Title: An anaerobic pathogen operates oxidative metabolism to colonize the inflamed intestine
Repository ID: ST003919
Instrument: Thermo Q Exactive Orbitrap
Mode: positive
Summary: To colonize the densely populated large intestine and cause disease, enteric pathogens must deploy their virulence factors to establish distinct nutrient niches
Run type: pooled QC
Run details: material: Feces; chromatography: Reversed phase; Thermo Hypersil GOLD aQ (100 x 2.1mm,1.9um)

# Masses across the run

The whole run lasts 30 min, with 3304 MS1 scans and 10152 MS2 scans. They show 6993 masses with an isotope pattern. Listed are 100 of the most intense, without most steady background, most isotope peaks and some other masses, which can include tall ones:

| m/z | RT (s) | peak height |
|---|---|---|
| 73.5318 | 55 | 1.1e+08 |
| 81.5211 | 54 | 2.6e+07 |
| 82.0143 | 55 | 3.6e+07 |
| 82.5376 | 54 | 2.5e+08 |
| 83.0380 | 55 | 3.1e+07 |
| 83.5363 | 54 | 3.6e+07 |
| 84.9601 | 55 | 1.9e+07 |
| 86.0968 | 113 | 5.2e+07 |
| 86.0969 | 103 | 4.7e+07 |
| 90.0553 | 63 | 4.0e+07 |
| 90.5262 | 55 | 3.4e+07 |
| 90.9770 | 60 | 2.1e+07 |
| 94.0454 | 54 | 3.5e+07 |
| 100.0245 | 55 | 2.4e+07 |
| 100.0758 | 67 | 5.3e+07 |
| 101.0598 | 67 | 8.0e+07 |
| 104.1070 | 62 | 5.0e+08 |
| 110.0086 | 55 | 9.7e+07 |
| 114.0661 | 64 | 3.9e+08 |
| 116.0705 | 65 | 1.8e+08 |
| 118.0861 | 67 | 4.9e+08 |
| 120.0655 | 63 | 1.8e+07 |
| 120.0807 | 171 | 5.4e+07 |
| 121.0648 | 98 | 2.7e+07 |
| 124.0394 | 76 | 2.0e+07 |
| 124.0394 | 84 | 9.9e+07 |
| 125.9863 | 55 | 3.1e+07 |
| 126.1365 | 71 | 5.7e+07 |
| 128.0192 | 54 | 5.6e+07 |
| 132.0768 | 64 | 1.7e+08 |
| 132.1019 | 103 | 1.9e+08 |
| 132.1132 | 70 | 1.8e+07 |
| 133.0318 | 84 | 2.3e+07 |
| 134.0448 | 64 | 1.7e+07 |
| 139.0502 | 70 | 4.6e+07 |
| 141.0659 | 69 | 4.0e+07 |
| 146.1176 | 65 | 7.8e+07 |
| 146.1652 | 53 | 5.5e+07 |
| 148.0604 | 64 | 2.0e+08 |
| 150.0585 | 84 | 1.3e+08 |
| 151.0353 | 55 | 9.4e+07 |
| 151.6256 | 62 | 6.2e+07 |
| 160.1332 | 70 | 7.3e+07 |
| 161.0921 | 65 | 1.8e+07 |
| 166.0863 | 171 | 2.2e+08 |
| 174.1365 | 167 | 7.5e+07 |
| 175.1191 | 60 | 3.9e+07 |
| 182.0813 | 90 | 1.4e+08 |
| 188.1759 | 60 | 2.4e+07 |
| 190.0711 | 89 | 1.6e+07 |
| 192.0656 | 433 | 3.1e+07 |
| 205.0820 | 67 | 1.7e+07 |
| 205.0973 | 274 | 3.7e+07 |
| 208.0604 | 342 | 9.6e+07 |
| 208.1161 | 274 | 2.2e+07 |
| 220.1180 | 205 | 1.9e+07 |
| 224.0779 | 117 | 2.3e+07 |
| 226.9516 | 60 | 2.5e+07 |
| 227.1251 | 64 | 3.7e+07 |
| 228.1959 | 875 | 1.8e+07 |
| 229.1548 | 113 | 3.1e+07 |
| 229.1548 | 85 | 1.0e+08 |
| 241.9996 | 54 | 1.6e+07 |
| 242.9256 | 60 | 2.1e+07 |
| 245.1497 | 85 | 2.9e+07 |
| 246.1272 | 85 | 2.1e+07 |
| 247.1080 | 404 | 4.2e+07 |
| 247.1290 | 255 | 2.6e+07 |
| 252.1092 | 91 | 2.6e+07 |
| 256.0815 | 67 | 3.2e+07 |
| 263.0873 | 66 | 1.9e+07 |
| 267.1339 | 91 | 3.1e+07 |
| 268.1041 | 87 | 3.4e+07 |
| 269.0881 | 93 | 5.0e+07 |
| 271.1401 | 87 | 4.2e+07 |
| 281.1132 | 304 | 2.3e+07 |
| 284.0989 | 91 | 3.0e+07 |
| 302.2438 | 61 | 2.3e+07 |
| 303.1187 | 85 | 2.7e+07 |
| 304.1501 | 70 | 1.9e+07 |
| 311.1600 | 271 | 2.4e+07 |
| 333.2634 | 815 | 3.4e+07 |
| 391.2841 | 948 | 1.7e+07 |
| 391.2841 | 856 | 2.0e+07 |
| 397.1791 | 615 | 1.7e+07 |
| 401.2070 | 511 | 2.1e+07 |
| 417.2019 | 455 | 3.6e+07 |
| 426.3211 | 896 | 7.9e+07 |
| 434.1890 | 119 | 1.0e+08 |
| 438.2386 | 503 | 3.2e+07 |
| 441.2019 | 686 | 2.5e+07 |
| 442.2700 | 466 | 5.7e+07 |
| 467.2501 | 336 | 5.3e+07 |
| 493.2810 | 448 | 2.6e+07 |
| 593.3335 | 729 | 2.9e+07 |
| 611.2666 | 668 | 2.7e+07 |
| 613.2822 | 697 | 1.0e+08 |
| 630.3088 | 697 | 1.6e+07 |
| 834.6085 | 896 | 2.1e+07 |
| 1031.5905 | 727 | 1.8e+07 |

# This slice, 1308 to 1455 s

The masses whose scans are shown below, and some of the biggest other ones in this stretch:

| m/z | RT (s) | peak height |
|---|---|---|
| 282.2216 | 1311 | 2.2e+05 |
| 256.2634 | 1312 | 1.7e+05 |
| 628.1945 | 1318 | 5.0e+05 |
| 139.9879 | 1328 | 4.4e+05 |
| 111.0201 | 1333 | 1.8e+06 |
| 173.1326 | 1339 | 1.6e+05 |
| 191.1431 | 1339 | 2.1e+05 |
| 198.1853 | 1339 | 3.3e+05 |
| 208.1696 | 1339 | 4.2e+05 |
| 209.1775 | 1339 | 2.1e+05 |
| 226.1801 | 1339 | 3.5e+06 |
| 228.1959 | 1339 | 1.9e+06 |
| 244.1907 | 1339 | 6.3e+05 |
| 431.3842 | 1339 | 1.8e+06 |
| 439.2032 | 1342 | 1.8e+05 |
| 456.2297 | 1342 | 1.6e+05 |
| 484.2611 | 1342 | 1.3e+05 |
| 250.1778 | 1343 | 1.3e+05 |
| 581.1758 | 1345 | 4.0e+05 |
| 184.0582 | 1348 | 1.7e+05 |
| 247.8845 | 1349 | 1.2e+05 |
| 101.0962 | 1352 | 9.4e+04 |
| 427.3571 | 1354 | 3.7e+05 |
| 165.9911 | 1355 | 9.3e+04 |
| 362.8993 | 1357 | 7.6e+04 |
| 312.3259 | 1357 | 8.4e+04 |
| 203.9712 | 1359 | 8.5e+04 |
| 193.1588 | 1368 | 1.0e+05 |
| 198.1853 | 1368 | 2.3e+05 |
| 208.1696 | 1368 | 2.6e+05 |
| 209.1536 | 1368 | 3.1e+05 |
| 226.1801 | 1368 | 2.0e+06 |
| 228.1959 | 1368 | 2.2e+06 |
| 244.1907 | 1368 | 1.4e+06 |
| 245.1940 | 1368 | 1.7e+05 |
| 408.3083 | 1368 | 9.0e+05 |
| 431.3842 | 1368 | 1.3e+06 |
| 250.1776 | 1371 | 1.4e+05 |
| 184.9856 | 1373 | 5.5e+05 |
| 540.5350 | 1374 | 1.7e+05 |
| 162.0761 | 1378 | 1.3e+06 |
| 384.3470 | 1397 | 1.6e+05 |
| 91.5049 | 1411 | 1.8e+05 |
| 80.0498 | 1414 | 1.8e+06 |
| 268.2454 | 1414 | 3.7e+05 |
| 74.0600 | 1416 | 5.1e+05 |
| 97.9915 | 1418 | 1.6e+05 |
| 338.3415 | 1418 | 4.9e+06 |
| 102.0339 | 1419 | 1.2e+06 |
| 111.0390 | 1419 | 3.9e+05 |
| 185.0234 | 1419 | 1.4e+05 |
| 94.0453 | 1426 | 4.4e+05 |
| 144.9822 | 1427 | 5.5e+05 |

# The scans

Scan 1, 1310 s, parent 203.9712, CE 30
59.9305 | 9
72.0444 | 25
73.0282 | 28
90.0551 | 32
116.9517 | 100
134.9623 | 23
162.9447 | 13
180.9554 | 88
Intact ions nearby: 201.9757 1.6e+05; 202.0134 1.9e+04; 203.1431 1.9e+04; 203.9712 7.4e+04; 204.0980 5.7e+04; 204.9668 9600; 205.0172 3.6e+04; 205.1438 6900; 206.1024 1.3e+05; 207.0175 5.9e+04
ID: Reads as inorganic or metal-containing ion. Confidence 0.80.

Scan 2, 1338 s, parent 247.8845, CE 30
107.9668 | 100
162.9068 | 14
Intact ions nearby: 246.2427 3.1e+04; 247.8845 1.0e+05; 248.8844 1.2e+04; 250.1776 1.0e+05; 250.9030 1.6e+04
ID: Reads as inorganic or metal-containing ion. This scan alone may not settle the call. Confidence 0.78.

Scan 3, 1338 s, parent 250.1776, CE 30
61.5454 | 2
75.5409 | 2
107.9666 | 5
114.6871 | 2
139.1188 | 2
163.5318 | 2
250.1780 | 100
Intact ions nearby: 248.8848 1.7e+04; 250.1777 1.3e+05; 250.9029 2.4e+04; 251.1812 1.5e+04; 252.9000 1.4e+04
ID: Composition C13H25NNaO2+; not identified further. Another ion of the same compound would help confirm this.

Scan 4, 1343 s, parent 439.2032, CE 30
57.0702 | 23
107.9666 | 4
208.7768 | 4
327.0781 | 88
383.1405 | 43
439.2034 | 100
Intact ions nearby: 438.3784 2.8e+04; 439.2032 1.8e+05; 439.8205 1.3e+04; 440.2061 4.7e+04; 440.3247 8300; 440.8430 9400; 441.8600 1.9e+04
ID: C26H32O4P+; most likely C26H31O4P as [M+H]+. No structure assigned. Confidence 0.98.
Chance of each structure for C26H31O4P [M+H]+:
  bis(4-tert-butylphenyl) phenyl phosphate, CC(C)(C)c1ccc(OP(=O)(Oc2ccccc2)Oc2ccc(C(C)(C)C)cc2)cc1, p=0.16
  bis(2-tert-butylphenyl) phenyl phosphate, CC(C)(C)c1ccccc1OP(=O)(Oc1ccccc1)Oc1ccccc1C(C)(C)C, p=0.15
  (2,4-ditert-butylphenyl) diphenyl phosphate, CC(C)(C)c1ccc(OP(=O)(Oc2ccccc2)Oc2ccccc2)c(C(C)(C)C)c1, p=0.05
  bis(3-tert-butylphenyl) phenyl phosphate, CC(C)(C)c1cccc(OP(=O)(Oc2ccccc2)Oc2cccc(C(C)(C)C)c2)c1, p=0.03
  something else, p=0.61
Peak assignments:
  439.2034: C26H32O4P+ precursor
  383.1405: C22H24O4P+ (loss of C4H8)
  327.0781: C18H16O4P+
  57.0702: C4H9+

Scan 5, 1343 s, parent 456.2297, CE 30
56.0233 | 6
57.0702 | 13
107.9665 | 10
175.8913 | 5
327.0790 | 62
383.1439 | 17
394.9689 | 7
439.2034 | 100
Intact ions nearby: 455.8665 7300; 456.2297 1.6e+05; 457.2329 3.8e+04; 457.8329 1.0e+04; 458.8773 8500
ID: Appears at about the same time as scan 4, and together they fit one molecule, C26H31O4P, as [M+H]+ there and [M+NH4]+ here. So this ion is probably C26H35NO4P+.
Peak assignments:
  439.2034: C26H32O4P+ (loss of NH3)
  327.0790: C18H16O4P+
  57.0702: C4H9+

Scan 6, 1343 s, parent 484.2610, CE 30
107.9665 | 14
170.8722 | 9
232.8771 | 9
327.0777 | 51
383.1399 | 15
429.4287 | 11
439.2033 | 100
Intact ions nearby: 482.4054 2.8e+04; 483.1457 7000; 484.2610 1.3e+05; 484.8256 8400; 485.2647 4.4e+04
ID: Losses from the precursor: C2H7N to 439.2033. Tentative formulas, best first: C28H39NO4P+ 0.58. If right, neutral C28H38NO4P, [M+H]+. Under C28H39NO4P+: assigned product ions: 439.2033 C26H32O4P+, 383.1399 C22H24O4P+, 327.0777 C18H16O4P+.

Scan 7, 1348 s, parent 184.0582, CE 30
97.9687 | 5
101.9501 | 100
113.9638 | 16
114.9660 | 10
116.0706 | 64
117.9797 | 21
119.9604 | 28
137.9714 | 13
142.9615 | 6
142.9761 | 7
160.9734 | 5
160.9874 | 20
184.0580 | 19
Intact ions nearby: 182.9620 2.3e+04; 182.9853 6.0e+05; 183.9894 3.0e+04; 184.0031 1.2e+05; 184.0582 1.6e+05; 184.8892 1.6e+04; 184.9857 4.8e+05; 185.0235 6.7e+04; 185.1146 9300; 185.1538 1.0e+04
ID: Reads as inorganic or metal-containing ion. Confidence 0.80.

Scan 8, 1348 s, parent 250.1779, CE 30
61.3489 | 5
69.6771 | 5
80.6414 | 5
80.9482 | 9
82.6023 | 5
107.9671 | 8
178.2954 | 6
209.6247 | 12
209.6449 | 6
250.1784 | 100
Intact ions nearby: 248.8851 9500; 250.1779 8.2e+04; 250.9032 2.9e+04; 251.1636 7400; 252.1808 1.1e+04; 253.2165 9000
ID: Composition C13H25NNaO2+; not identified further. Another ion of the same compound would help confirm this.

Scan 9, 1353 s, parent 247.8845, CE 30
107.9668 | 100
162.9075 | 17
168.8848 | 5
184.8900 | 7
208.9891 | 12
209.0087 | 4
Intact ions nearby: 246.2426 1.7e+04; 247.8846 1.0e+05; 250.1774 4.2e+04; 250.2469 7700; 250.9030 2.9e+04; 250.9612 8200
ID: Reads as inorganic or metal-containing ion. This scan alone may not settle the call. Confidence 0.78.

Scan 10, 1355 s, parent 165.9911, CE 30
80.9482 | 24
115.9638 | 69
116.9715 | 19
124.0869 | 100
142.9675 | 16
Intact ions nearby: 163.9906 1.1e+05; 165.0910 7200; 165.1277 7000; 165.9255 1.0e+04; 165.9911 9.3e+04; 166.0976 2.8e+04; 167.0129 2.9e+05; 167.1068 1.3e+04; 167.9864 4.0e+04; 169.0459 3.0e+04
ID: Reads as inorganic or metal-containing ion. Confidence 0.80.

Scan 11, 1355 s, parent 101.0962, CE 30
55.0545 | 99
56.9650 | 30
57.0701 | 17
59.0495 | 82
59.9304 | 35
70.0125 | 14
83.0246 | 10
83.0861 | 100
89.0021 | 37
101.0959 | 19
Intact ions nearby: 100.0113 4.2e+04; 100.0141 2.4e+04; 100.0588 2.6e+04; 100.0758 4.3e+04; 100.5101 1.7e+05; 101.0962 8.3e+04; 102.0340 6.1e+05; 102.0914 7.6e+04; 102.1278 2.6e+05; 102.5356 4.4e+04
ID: C6H13O+; most likely C6H12O as [M+H]+. No structure assigned. Confidence 0.90. The spectrum may be mixed.
Chance of each structure for C6H12O [M+H]+:
  Methyl isobutyl ketone, CC(=O)CC(C)C, p=0.34
  3-Hexen-1-ol, CCC=CCCO, p=0.03
  Ethyl isopropyl ketone, CCC(=O)C(C)C, p=0.03
  something else, p=0.60
Peak assignments:
  101.0959: C6H13O+ precursor
  83.0861: C6H11+ (loss of H2O)
  59.0495: C3H7O+ (loss of C3H6)
  57.0701: C4H9+ (loss of C2H4O)
  55.0545: C4H7+ (loss of C2H6O)

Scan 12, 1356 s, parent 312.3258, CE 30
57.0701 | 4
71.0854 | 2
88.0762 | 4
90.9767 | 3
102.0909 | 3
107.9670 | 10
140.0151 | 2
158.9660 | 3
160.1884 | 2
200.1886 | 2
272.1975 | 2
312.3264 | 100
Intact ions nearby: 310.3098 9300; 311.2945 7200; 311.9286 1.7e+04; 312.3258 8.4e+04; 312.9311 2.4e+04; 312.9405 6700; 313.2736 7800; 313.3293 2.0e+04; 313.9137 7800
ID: Best ion formula, uncertain: C20H42NO+. This spectrum alone may not be enough to confirm it.

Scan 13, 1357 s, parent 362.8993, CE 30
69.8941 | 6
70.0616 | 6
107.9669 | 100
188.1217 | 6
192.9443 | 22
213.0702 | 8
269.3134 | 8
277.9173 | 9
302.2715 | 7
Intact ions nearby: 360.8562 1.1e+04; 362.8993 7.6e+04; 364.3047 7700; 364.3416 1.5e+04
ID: Reads as salt cluster ion (N4O12Na5+). Confidence 0.97.

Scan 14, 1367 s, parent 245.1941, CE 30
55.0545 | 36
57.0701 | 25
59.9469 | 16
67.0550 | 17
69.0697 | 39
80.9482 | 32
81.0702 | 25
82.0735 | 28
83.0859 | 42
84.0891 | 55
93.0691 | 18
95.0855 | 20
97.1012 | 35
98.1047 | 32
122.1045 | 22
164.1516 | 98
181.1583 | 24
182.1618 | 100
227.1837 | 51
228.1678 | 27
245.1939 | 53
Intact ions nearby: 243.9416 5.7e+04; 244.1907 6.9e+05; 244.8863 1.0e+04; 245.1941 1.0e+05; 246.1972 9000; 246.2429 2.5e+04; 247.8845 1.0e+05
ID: Composition C13H26NO3+; not identified further. The selected precursor is its M+1 isotope peak.

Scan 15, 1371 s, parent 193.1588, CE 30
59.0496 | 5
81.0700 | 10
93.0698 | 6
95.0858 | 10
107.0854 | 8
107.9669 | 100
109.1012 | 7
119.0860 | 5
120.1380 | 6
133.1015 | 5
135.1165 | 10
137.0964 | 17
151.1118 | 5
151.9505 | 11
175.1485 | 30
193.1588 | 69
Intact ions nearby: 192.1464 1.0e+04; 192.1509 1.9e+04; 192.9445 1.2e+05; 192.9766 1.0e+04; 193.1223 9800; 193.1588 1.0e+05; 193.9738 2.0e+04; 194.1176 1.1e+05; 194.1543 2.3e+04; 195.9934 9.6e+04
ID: Composition C13H21O+; not identified further. The spectrum may be mixed.

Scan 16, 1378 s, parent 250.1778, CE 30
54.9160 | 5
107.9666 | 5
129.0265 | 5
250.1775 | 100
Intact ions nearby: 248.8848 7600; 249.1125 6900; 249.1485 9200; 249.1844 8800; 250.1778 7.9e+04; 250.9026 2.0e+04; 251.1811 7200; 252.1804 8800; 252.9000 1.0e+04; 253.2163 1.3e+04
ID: Composition C13H25NNaO2+; not identified further. Another ion of the same compound would help confirm this.

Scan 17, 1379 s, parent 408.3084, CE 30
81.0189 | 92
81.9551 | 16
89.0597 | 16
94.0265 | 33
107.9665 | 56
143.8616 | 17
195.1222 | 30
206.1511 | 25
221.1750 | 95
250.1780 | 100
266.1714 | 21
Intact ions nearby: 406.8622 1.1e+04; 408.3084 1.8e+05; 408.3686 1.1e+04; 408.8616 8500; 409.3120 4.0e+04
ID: Low-mass fragments fit 89.0597 C4H9O2+. Tentative formulas, best first: C22H43NNaO4+ 0.10.

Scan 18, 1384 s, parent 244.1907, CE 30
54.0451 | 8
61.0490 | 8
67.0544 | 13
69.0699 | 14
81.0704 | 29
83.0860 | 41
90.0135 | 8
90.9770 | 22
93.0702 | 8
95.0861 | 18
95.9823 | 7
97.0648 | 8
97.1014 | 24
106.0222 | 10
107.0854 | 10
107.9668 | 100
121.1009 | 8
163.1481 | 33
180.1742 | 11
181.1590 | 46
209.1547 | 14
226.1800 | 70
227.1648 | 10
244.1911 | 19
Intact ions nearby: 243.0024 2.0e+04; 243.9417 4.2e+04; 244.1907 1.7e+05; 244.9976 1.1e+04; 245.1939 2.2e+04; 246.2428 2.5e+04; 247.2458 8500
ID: C13H26NO3+; most likely C13H25NO3 as [M+H]+. No structure assigned. Confidence 0.93.
Chance of each structure for C13H25NO3 [M+H]+:
  13-amino-13-oxotridecanoic acid, NC(=O)CCCCCCCCCCCC(=O)O (in silico), p=0.12
  something else, p=0.88
Peak assignments:
  244.1911: C13H26NO3+ precursor
  227.1648: C13H23O3+ (loss of NH3)
  226.1800: C13H24NO2+ (loss of H2O)
  209.1547: C13H21O2+ (loss of H2O + NH3)
  181.1590: C12H21O+ (loss of CH5NO2)
  180.1742: C12H22N+ (loss of CH2O2 + H2O)
  163.1481: C12H19+
  121.1009: C9H13+
  107.0854: C8H11+
  97.1014: C7H13+
  97.0648: C6H9O+
  95.0861: C7H11+
  93.0702: C7H9+
  83.0860: C6H11+
  81.0704: C6H9+
  69.0699: C5H9+
  67.0544: C5H7+

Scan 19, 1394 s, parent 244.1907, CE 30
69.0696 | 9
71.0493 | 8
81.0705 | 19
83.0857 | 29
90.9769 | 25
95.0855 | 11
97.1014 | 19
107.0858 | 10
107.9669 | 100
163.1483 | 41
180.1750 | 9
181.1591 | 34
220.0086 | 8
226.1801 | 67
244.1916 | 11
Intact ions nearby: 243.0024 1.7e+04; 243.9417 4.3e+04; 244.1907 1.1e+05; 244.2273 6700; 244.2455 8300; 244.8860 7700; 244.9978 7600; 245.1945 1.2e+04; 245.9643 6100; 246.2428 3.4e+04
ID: C13H26NO3+; most likely C13H25NO3 as [M+H]+. No structure assigned. Confidence 0.93.
Chance of each structure for C13H25NO3 [M+H]+:
  13-amino-13-oxotridecanoic acid, NC(=O)CCCCCCCCCCCC(=O)O (in silico), p=0.12
  something else, p=0.88
Peak assignments:
  244.1916: C13H26NO3+ precursor
  226.1801: C13H24NO2+ (loss of H2O)
  181.1591: C12H21O+ (loss of CH5NO2)
  180.1750: C12H22N+ (loss of CH2O2 + H2O)
  163.1483: C12H19+
  107.0858: C8H11+
  97.1014: C7H13+
  95.0855: C7H11+
  83.0857: C6H11+
  81.0705: C6H9+
  71.0493: C4H7O+
  69.0696: C5H9+

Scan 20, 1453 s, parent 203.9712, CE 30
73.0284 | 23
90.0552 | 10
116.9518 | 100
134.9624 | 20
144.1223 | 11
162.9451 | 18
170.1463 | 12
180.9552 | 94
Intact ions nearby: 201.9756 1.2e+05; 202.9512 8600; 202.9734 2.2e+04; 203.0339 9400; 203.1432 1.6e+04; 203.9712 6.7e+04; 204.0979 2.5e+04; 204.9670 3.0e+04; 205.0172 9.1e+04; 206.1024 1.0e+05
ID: Reads as inorganic or metal-containing ion. Confidence 0.80.

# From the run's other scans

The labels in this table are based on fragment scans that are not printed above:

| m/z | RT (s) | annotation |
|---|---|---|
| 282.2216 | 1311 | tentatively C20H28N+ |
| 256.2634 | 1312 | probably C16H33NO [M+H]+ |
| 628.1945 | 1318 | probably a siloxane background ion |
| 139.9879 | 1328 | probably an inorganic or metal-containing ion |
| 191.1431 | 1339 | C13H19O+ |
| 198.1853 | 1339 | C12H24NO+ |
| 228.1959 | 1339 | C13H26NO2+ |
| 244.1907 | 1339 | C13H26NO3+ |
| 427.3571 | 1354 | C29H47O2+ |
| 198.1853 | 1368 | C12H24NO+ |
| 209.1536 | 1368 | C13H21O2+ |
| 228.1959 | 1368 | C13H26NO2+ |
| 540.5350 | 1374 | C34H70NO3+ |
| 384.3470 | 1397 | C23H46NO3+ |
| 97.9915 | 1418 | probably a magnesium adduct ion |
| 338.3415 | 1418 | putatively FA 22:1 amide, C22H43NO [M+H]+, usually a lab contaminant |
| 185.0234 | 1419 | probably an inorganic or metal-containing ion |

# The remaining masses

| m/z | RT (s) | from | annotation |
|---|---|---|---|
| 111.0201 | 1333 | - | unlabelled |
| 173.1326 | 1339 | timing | probably [M+H-H2O]+ of the molecule that gives 191.1431 (C13H18O) |
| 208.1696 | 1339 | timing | probably [M+H-2H2O]+ of the molecule that gives 244.1907 (C13H25NO3) |
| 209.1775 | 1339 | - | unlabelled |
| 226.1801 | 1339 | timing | probably [M+H-H2O]+ of the molecule that gives 244.1907 (C13H25NO3) |
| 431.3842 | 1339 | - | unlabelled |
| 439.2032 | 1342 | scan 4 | probably C26H31O4P [M+H]+ |
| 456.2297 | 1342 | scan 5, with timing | probably [M+NH4]+ of the molecule that gives 439.2032 (C26H31O4P) |
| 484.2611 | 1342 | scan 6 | unlabelled |
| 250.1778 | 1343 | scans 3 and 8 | probably C13H25NNaO2+ |
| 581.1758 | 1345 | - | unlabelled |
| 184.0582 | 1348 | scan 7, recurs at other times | probably an inorganic or metal-containing ion (perhaps background, or a peak's tail) |
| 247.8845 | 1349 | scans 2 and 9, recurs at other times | probably an inorganic or metal-containing ion (perhaps background, or a peak's tail) |
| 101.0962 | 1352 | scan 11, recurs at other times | probably C6H12O [M+H]+ (the spectrum may be mixed) (perhaps background, or a peak's tail) |
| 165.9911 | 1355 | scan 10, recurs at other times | probably an inorganic or metal-containing ion (perhaps background, or a peak's tail) |
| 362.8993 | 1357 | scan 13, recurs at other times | probably a salt cluster ion (perhaps background, or a peak's tail) |
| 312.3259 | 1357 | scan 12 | tentatively C20H42NO+ |
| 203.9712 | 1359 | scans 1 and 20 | probably an inorganic or metal-containing ion |
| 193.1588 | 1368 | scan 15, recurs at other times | probably C13H21O+ (the spectrum may be mixed) (perhaps background, or a peak's tail) |
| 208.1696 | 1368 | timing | probably [M+H-2H2O]+ of the molecule that gives 244.1907 (C13H25NO3) |
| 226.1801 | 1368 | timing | probably [M+H-H2O]+ of the molecule that gives 244.1907 (C13H25NO3) |
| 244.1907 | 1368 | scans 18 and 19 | probably C13H25NO3 [M+H]+ |
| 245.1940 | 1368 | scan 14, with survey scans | probably an isotope peak of 244.1907 |
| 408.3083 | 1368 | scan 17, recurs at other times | unlabelled (perhaps background, or a peak's tail) |
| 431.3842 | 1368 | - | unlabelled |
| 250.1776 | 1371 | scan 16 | probably C13H25NNaO2+ |
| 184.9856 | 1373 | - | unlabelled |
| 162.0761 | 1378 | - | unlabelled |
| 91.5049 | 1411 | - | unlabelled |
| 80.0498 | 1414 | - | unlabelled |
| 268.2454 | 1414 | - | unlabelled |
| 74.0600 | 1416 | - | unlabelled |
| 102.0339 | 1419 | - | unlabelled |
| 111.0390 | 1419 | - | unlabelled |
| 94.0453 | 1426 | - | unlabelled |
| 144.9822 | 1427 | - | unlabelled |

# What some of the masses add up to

- At 1339 s, 3 masses probably come from one molecule, C13H25NO3: 244.1907 [M+H]+, 226.1801 [M+H-H2O]+ and 208.1696 [M+H-2H2O]+.
- At 1339 s, 2 masses probably come from one molecule, C13H18O: 191.1431 [M+H]+ and 173.1326 [M+H-H2O]+.
- At 1342 s, 2 masses probably come from one molecule, C26H31O4P: 439.2032 [M+H]+ and 456.2297 [M+NH4]+.
- At 1368 s, 3 masses probably come from one molecule, C13H25NO3: 244.1907 [M+H]+, 226.1801 [M+H-H2O]+ and 208.1696 [M+H-2H2O]+.